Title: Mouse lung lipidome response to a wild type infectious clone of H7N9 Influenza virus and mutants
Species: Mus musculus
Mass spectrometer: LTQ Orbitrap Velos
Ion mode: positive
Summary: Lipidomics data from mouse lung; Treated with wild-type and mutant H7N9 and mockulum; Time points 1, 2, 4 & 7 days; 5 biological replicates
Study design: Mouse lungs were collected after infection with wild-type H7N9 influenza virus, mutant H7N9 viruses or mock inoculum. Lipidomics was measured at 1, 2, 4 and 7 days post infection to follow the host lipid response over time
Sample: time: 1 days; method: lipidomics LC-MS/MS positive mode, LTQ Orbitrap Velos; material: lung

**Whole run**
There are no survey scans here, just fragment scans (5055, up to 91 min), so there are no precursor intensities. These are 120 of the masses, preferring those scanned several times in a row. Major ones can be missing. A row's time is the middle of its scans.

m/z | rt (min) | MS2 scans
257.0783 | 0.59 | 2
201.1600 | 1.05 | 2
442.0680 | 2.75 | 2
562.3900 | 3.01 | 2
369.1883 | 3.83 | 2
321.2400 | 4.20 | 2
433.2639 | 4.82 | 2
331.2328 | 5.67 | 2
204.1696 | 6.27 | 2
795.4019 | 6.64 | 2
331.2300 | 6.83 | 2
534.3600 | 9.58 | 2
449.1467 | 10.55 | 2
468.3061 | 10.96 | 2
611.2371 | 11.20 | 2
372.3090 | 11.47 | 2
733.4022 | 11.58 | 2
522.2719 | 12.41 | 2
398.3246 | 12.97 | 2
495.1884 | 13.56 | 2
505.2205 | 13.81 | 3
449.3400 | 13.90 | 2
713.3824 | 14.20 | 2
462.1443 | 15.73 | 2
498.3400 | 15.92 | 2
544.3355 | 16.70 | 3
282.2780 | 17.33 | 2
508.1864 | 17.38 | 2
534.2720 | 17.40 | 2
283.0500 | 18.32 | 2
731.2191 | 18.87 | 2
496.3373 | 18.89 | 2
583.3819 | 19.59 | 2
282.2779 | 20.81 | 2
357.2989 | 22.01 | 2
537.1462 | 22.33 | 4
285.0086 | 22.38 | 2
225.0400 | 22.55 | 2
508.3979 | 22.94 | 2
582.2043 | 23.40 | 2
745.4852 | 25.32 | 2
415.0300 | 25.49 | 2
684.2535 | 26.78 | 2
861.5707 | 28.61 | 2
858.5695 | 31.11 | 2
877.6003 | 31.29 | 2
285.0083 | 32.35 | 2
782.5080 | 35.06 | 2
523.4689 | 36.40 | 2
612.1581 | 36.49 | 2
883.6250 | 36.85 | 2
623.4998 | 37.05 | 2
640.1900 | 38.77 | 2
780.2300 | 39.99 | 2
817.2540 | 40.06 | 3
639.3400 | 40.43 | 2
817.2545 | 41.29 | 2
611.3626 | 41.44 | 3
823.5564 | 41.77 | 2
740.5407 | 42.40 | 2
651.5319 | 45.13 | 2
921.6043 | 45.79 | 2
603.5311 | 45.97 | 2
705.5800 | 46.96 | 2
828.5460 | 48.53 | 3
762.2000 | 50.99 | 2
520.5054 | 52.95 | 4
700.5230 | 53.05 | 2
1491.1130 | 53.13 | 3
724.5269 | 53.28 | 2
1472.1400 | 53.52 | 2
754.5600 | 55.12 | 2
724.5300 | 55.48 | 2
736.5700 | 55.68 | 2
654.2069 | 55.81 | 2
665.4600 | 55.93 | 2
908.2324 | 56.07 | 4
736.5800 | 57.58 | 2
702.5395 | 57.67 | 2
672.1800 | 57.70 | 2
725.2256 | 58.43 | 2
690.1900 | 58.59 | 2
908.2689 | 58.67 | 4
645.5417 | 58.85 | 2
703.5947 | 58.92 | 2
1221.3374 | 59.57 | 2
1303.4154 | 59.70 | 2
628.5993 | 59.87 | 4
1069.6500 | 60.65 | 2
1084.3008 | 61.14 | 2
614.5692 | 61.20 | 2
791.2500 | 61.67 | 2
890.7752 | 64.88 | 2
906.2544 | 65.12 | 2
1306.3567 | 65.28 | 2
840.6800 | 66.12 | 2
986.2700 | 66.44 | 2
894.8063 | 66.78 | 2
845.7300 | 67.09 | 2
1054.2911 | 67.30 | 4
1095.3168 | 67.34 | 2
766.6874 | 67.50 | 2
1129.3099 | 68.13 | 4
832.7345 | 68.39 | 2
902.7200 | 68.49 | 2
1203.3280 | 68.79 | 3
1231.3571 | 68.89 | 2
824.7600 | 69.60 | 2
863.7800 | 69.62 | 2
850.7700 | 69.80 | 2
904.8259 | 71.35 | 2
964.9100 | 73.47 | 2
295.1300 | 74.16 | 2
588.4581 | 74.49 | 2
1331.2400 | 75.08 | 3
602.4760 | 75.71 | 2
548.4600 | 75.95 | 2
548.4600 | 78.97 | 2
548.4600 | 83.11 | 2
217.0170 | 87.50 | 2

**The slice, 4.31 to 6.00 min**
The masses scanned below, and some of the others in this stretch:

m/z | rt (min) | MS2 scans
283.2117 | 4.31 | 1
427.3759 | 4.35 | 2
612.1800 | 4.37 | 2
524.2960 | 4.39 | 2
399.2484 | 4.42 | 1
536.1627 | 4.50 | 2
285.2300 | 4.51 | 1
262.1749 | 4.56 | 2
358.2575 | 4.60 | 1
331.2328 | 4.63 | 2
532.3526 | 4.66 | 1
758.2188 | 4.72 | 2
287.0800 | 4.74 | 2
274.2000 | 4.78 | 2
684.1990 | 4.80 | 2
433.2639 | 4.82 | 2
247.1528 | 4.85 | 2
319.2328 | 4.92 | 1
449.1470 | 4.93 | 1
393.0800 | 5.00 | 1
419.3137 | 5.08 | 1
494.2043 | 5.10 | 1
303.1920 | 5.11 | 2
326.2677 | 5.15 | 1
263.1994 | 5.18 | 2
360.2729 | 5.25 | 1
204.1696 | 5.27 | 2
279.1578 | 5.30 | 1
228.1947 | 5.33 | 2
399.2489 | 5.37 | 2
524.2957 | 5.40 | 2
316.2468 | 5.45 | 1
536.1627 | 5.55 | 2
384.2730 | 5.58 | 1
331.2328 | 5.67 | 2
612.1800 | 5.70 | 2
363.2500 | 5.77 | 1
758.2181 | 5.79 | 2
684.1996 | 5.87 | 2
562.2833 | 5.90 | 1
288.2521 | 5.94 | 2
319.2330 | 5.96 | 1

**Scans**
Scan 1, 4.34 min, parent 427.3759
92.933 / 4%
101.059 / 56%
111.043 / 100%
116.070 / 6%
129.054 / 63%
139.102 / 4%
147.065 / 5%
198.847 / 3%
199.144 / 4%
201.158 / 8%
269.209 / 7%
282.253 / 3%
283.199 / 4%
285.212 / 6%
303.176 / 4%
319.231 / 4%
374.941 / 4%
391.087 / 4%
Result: Ion C26H51O4+, likely [M+H]+ of C26H50O4; structure open. (p = 0.98). Likely class: Fatty Acyls.
Structure candidates for C26H50O4 [M+H]+, most likely first:
- bis(8-methylnonyl) hexanedioate, CC(C)CCCCCCCOC(=O)CCCCC(=O)OCCCCCCCC(C)C 21%
- didecyl hexanedioate, CCCCCCCCCCOC(=O)CCCCC(=O)OCCCCCCCCCC 8%
- bis(5-methyl-2-propan-2-ylhexyl) hexanedioate, CC(C)CCC(COC(=O)CCCCC(=O)OCC(CCC(C)C)C(C)C)C(C)C 3%
- something else 68%
Assigned peaks:
- 269.209 C16H29O3+
- 147.065 C6H11O4+
- 129.054 C6H9O3+
- 111.043 C6H7O2+
- 101.059 C5H9O2+

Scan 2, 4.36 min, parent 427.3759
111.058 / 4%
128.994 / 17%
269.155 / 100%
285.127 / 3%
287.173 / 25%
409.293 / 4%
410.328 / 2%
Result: The ion is C26H51O4+. A better scan would help confirm this. Some main peaks are unassigned, so the spectrum may be mixed.

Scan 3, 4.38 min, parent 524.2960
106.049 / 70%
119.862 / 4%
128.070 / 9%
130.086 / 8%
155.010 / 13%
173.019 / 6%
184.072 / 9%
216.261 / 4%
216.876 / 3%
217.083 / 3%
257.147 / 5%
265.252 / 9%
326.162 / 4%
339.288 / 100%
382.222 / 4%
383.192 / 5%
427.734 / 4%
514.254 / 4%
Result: [M+H]+ of LPS 18:1, C24H46NO9P. (p = 0.92).
Assigned peaks:
- 339.288 C21H39O3+
- 265.252 C18H33O+
- 184.072 C5H15NO4P+
- 173.019 C3H10O6P+
- 155.010 C3H8O5P+
- 130.086 C6H12NO2+
- 128.070 C6H10NO2+
- 106.049 C3H8NO3+

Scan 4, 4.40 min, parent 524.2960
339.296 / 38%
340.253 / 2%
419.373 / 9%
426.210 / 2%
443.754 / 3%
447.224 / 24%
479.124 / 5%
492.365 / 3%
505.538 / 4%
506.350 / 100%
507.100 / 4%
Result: The ion is C24H47NO9P+. A better scan would help confirm this. Some main peaks are unassigned, so the spectrum may be mixed.

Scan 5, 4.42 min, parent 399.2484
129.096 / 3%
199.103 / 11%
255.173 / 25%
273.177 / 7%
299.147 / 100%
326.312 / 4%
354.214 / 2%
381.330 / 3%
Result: The ion is C18H40O7P+. A better scan would help confirm this. Some main peaks are unassigned, so the spectrum may be mixed.

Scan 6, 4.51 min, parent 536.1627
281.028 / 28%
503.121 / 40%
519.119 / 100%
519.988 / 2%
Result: Likely siloxane background ion. A better scan would help confirm this. (p = 0.93)

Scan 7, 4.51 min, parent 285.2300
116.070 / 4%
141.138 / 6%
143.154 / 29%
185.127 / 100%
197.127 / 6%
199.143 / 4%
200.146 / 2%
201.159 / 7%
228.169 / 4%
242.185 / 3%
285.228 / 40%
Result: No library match. Formula: undetermined. Low-mass fragments fit 143.154 C8H19N2+, 141.138 C8H17N2+.

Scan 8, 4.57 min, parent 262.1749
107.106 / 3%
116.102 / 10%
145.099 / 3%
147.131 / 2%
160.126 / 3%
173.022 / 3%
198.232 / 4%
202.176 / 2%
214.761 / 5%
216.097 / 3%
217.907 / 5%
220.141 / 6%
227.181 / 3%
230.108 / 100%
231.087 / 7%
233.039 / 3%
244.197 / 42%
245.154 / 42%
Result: Ion formula probably C11H24N3O4+. A better scan would help confirm this. Some main peaks are unassigned, so the spectrum may be mixed.

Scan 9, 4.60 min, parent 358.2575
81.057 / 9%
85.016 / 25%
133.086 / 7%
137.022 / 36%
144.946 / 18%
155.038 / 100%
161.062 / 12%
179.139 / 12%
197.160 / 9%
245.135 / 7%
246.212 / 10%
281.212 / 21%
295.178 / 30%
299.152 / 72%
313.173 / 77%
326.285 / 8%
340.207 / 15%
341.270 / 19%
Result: Ion formula probably C19H36NO5+. A better scan would help confirm this. Some main peaks are unassigned, so the spectrum may be mixed.

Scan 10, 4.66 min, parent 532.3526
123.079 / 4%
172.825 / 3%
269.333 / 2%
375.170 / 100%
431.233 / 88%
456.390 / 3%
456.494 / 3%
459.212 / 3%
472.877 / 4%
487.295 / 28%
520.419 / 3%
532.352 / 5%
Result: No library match. Tentative formulas, best first: C31H51NO4P+ 0.24. Mass differences fit C2H7N to 487.295.

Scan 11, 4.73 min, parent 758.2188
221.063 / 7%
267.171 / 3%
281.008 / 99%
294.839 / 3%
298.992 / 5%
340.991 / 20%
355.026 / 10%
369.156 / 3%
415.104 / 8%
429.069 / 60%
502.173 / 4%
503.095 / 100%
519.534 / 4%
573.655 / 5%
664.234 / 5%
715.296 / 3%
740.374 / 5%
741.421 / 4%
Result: Likely siloxane background ion. A better scan would help confirm this. (p = 0.93)

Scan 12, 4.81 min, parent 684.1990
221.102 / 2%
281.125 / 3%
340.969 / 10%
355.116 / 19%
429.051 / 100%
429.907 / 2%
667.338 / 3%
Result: Likely siloxane background ion. A better scan would help confirm this. (p = 0.93)

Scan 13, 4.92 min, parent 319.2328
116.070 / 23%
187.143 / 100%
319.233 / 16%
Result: Ion C14H31N4O4+, likely [M+H]+ of C14H30N4O4; structure open. (p = 0.86).
Structure candidates for C14H30N4O4 [M+H]+, most likely first:
- COC(=O)NCCCNCCCCNCCCNC(=O)OC (in silico) 20%
- something else 80%
Assigned peaks:
- 319.233 C14H31N4O4+ precursor
- 187.143 C9H19N2O2+
- 116.070 C5H10NO2+

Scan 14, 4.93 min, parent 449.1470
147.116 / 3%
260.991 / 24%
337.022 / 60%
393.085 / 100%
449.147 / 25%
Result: Ion formula probably C19H31O8P2+. A better scan would help confirm this. (p = 0.69).
Structure candidates for C19H30O8P2 [M+H]+, most likely first:
- CC(C)(C)c1ccc(OP2(=O)OCC3(COP(=O)(O)OC3)CO2)c(C(C)(C)C)c1 32%
- something else 68%
Assigned peaks:
- 449.147 C19H31O8P2+ precursor
- 393.085 C15H23O8P2+ (loss of C4H8)
- 337.022 C11H15O8P2+
- 260.991 C5H11O8P2+

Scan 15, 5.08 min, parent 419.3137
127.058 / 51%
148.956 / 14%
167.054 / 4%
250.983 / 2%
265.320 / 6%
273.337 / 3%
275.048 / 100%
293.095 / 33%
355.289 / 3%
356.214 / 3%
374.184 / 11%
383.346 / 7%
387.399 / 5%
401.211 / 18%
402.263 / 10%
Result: Ion formula probably C26H43O4+. A better scan would help confirm this. Some main peaks are unassigned, so the spectrum may be mixed.

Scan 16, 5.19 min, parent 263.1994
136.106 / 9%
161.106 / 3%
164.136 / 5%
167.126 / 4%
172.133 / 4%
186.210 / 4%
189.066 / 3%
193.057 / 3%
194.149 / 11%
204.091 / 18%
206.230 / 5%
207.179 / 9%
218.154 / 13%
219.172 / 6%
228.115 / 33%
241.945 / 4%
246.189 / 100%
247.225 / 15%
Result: The ion is C17H27O2+. A better scan would help confirm this. Some main peaks are unassigned, so the spectrum may be mixed.

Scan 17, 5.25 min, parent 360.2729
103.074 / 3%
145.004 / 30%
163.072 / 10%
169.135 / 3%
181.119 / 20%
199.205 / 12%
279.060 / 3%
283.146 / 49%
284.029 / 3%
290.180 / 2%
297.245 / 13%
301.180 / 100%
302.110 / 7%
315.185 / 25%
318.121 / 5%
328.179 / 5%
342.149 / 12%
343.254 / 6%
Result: Ion formula probably C19H38NO5+. A better scan would help confirm this. Some main peaks are unassigned, so the spectrum may be mixed.

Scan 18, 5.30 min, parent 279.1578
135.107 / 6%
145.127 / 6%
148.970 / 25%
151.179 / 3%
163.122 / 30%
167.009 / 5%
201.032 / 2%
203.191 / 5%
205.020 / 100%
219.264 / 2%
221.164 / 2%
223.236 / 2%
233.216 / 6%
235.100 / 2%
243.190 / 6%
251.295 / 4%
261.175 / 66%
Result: The ion is C16H23O4+. A better scan would help confirm this. Some main peaks are unassigned, so the spectrum may be mixed.

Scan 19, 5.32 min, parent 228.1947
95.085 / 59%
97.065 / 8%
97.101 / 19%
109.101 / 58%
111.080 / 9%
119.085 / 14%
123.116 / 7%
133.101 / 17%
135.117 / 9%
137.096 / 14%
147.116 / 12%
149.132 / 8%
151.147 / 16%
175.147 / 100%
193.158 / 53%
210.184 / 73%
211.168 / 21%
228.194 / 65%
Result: The ion is C13H26NO2+. (p = 1.00). Likely class: Fatty Acyls.
Assigned peaks:
- 228.194 C13H26NO2+ precursor
- 211.168 C13H23O2+ (loss of NH3)
- 210.184 C13H24NO+ (loss of H2O)
- 193.158 C13H21O+ (loss of H2O + NH3)
- 175.147 C13H19+ (loss of 2 H2O + NH3)
- 151.147 C11H19+ (loss of C2H7NO2)
- 149.132 C11H17+
- 147.116 C11H15+
- 135.117 C10H15+
- 133.101 C10H13+
- 123.116 C9H15+
- 119.085 C9H11+
- 111.080 C7H11O+
- 109.101 C8H13+
- 97.101 C7H13+
- 97.065 C6H9O+
- 95.085 C7H11+

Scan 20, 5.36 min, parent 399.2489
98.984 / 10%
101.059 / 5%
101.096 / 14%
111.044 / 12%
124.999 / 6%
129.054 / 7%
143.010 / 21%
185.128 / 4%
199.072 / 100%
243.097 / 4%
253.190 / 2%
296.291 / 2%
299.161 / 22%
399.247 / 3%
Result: Formula C18H39O7P, ion [M+H]+. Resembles Tri(butoxyethyl)phosphate (CCCCOCCOP(=O)(OCCOCCCC)OCCOCCCC) but not peak for peak; possibly an isomer.
Assigned peaks:
- 399.247 C18H40O7P+ precursor
- 299.161 C12H28O6P+
- 243.097 C8H20O6P+
- 199.072 C6H16O5P+
- 143.010 C2H8O5P+
- 124.999 C2H6O4P+
- 101.096 C6H13O+
- 98.984 H4O4P+

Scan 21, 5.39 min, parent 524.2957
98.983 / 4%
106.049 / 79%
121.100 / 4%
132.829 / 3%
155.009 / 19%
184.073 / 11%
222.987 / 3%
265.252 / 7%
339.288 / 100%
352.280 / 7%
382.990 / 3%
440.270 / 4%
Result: [M+H]+ of LPS 18:1, C24H46NO9P. (p = 0.95).
Assigned peaks:
- 339.288 C21H39O3+
- 265.252 C18H33O+
- 184.073 C5H15NO4P+
- 155.009 C3H8O5P+
- 106.049 C3H8NO3+

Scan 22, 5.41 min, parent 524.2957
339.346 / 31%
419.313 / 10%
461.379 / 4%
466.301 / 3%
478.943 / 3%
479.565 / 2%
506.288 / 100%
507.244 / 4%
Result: Tentatively the lipid LPS 18:1 (C24H46NO9P, [M+H]+). A better scan would help confirm this. (p = 0.50).
Assigned peaks:
- 506.288 C24H45NO8P+ (loss of H2O)

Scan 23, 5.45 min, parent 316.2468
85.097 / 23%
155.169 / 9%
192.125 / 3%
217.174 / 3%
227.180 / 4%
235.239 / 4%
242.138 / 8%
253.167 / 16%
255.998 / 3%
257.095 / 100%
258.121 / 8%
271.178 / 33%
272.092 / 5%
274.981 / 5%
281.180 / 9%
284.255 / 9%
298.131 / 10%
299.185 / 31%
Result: Ion formula probably C17H34NO4+. Some main peaks are unassigned, so the spectrum may be mixed.

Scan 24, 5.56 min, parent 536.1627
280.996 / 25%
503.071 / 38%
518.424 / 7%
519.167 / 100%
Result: Likely siloxane background ion. A better scan would help confirm this. (p = 0.93)

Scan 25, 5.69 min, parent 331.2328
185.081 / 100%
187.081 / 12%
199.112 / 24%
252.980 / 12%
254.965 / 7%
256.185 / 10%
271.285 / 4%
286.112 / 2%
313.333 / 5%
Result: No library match. Tentative formulas, best first: C15H31N4O4+ 0.31.

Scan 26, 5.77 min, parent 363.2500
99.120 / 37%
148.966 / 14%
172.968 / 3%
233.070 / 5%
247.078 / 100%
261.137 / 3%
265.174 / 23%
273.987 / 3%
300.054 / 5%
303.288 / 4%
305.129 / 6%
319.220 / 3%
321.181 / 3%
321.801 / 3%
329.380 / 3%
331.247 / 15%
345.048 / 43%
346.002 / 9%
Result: Ion formula probably C22H35O4+. A better scan would help confirm this. Some main peaks are unassigned, so the spectrum may be mixed.

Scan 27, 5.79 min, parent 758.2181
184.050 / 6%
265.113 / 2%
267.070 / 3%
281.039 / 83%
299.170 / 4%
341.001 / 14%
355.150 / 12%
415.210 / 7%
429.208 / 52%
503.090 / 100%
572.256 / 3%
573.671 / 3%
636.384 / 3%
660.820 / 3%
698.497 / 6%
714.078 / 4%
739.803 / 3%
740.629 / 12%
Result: Likely siloxane background ion. A better scan would help confirm this. (p = 0.93)

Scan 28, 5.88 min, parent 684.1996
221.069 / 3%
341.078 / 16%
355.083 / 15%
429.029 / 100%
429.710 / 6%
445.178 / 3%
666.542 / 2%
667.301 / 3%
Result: Likely siloxane background ion. A better scan would help confirm this. (p = 0.93)

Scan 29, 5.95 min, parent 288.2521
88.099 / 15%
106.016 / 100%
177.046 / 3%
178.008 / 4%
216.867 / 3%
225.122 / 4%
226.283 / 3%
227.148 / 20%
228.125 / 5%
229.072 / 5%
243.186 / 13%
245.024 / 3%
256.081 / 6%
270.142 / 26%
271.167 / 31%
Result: Ion formula probably C16H34NO3+. Some main peaks are unassigned, so the spectrum may be mixed.

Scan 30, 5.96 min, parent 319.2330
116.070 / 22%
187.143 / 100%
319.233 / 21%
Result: Ion C14H31N4O4+, likely [M+H]+ of C14H30N4O4; structure open. (p = 0.86).
Structure candidates for C14H30N4O4 [M+H]+, most likely first:
- COC(=O)NCCCNCCCCNCCCNC(=O)OC (in silico) 20%
- something else 80%
Assigned peaks:
- 319.233 C14H31N4O4+ precursor
- 187.143 C9H19N2O2+
- 116.070 C5H10NO2+

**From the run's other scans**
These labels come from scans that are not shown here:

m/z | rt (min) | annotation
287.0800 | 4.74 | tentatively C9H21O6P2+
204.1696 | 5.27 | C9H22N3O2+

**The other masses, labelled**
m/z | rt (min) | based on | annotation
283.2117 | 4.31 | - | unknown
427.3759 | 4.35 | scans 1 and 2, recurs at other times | probably C26H50O4 [M+H]+ (perhaps background, or a peak's tail)
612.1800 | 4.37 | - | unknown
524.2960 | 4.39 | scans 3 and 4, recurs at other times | LPS 18:1, C24H46NO9P [M+H]+ (perhaps background, or a peak's tail)
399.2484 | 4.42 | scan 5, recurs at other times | probably C18H40O7P+ (the spectrum may be mixed) (perhaps background, or a peak's tail)
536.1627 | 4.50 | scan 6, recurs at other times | probably a siloxane background ion (perhaps background, or a peak's tail)
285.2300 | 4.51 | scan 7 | unknown
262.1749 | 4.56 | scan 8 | tentatively C11H24N3O4+ (the spectrum may be mixed)
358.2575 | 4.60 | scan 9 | tentatively C19H36NO5+ (the spectrum may be mixed)
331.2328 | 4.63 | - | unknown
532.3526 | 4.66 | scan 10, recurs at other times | unknown (perhaps background, or a peak's tail)
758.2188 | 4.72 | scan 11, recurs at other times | probably a siloxane background ion (perhaps background, or a peak's tail)
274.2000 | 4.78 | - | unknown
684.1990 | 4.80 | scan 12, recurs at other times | probably a siloxane background ion (perhaps background, or a peak's tail)
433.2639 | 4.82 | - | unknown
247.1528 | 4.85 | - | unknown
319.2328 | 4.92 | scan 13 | probably C14H30N4O4 [M+H]+
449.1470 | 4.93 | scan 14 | tentatively C19H31O8P2+
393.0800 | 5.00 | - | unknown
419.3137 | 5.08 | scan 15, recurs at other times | tentatively C26H43O4+ (the spectrum may be mixed) (perhaps background, or a peak's tail)
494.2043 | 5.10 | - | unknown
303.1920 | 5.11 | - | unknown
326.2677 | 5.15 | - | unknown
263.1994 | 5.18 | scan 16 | probably C17H27O2+ (the spectrum may be mixed)
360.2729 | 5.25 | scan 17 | tentatively C19H38NO5+ (the spectrum may be mixed)
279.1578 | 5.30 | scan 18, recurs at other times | probably C16H23O4+ (the spectrum may be mixed) (perhaps background, or a peak's tail)
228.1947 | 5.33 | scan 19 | C13H26NO2+
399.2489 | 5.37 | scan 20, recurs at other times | tentatively Tri(butoxyethyl)phosphate or an isomer, C18H39O7P [M+H]+, usually a lab contaminant (perhaps background, or a peak's tail)
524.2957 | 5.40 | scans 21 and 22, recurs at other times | LPS 18:1, C24H46NO9P [M+H]+ (perhaps background, or a peak's tail)
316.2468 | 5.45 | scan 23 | tentatively C17H34NO4+ (the spectrum may be mixed)
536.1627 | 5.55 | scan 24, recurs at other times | probably a siloxane background ion (perhaps background, or a peak's tail)
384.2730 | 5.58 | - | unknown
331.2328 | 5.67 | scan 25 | unknown
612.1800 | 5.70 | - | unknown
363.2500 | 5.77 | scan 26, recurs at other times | tentatively C22H35O4+ (the spectrum may be mixed) (perhaps background, or a peak's tail)
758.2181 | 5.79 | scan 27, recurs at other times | probably a siloxane background ion (perhaps background, or a peak's tail)
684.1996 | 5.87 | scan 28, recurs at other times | probably a siloxane background ion (perhaps background, or a peak's tail)
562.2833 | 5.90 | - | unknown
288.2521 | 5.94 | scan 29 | tentatively C16H34NO3+ (the spectrum may be mixed)
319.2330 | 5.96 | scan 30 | probably C14H30N4O4 [M+H]+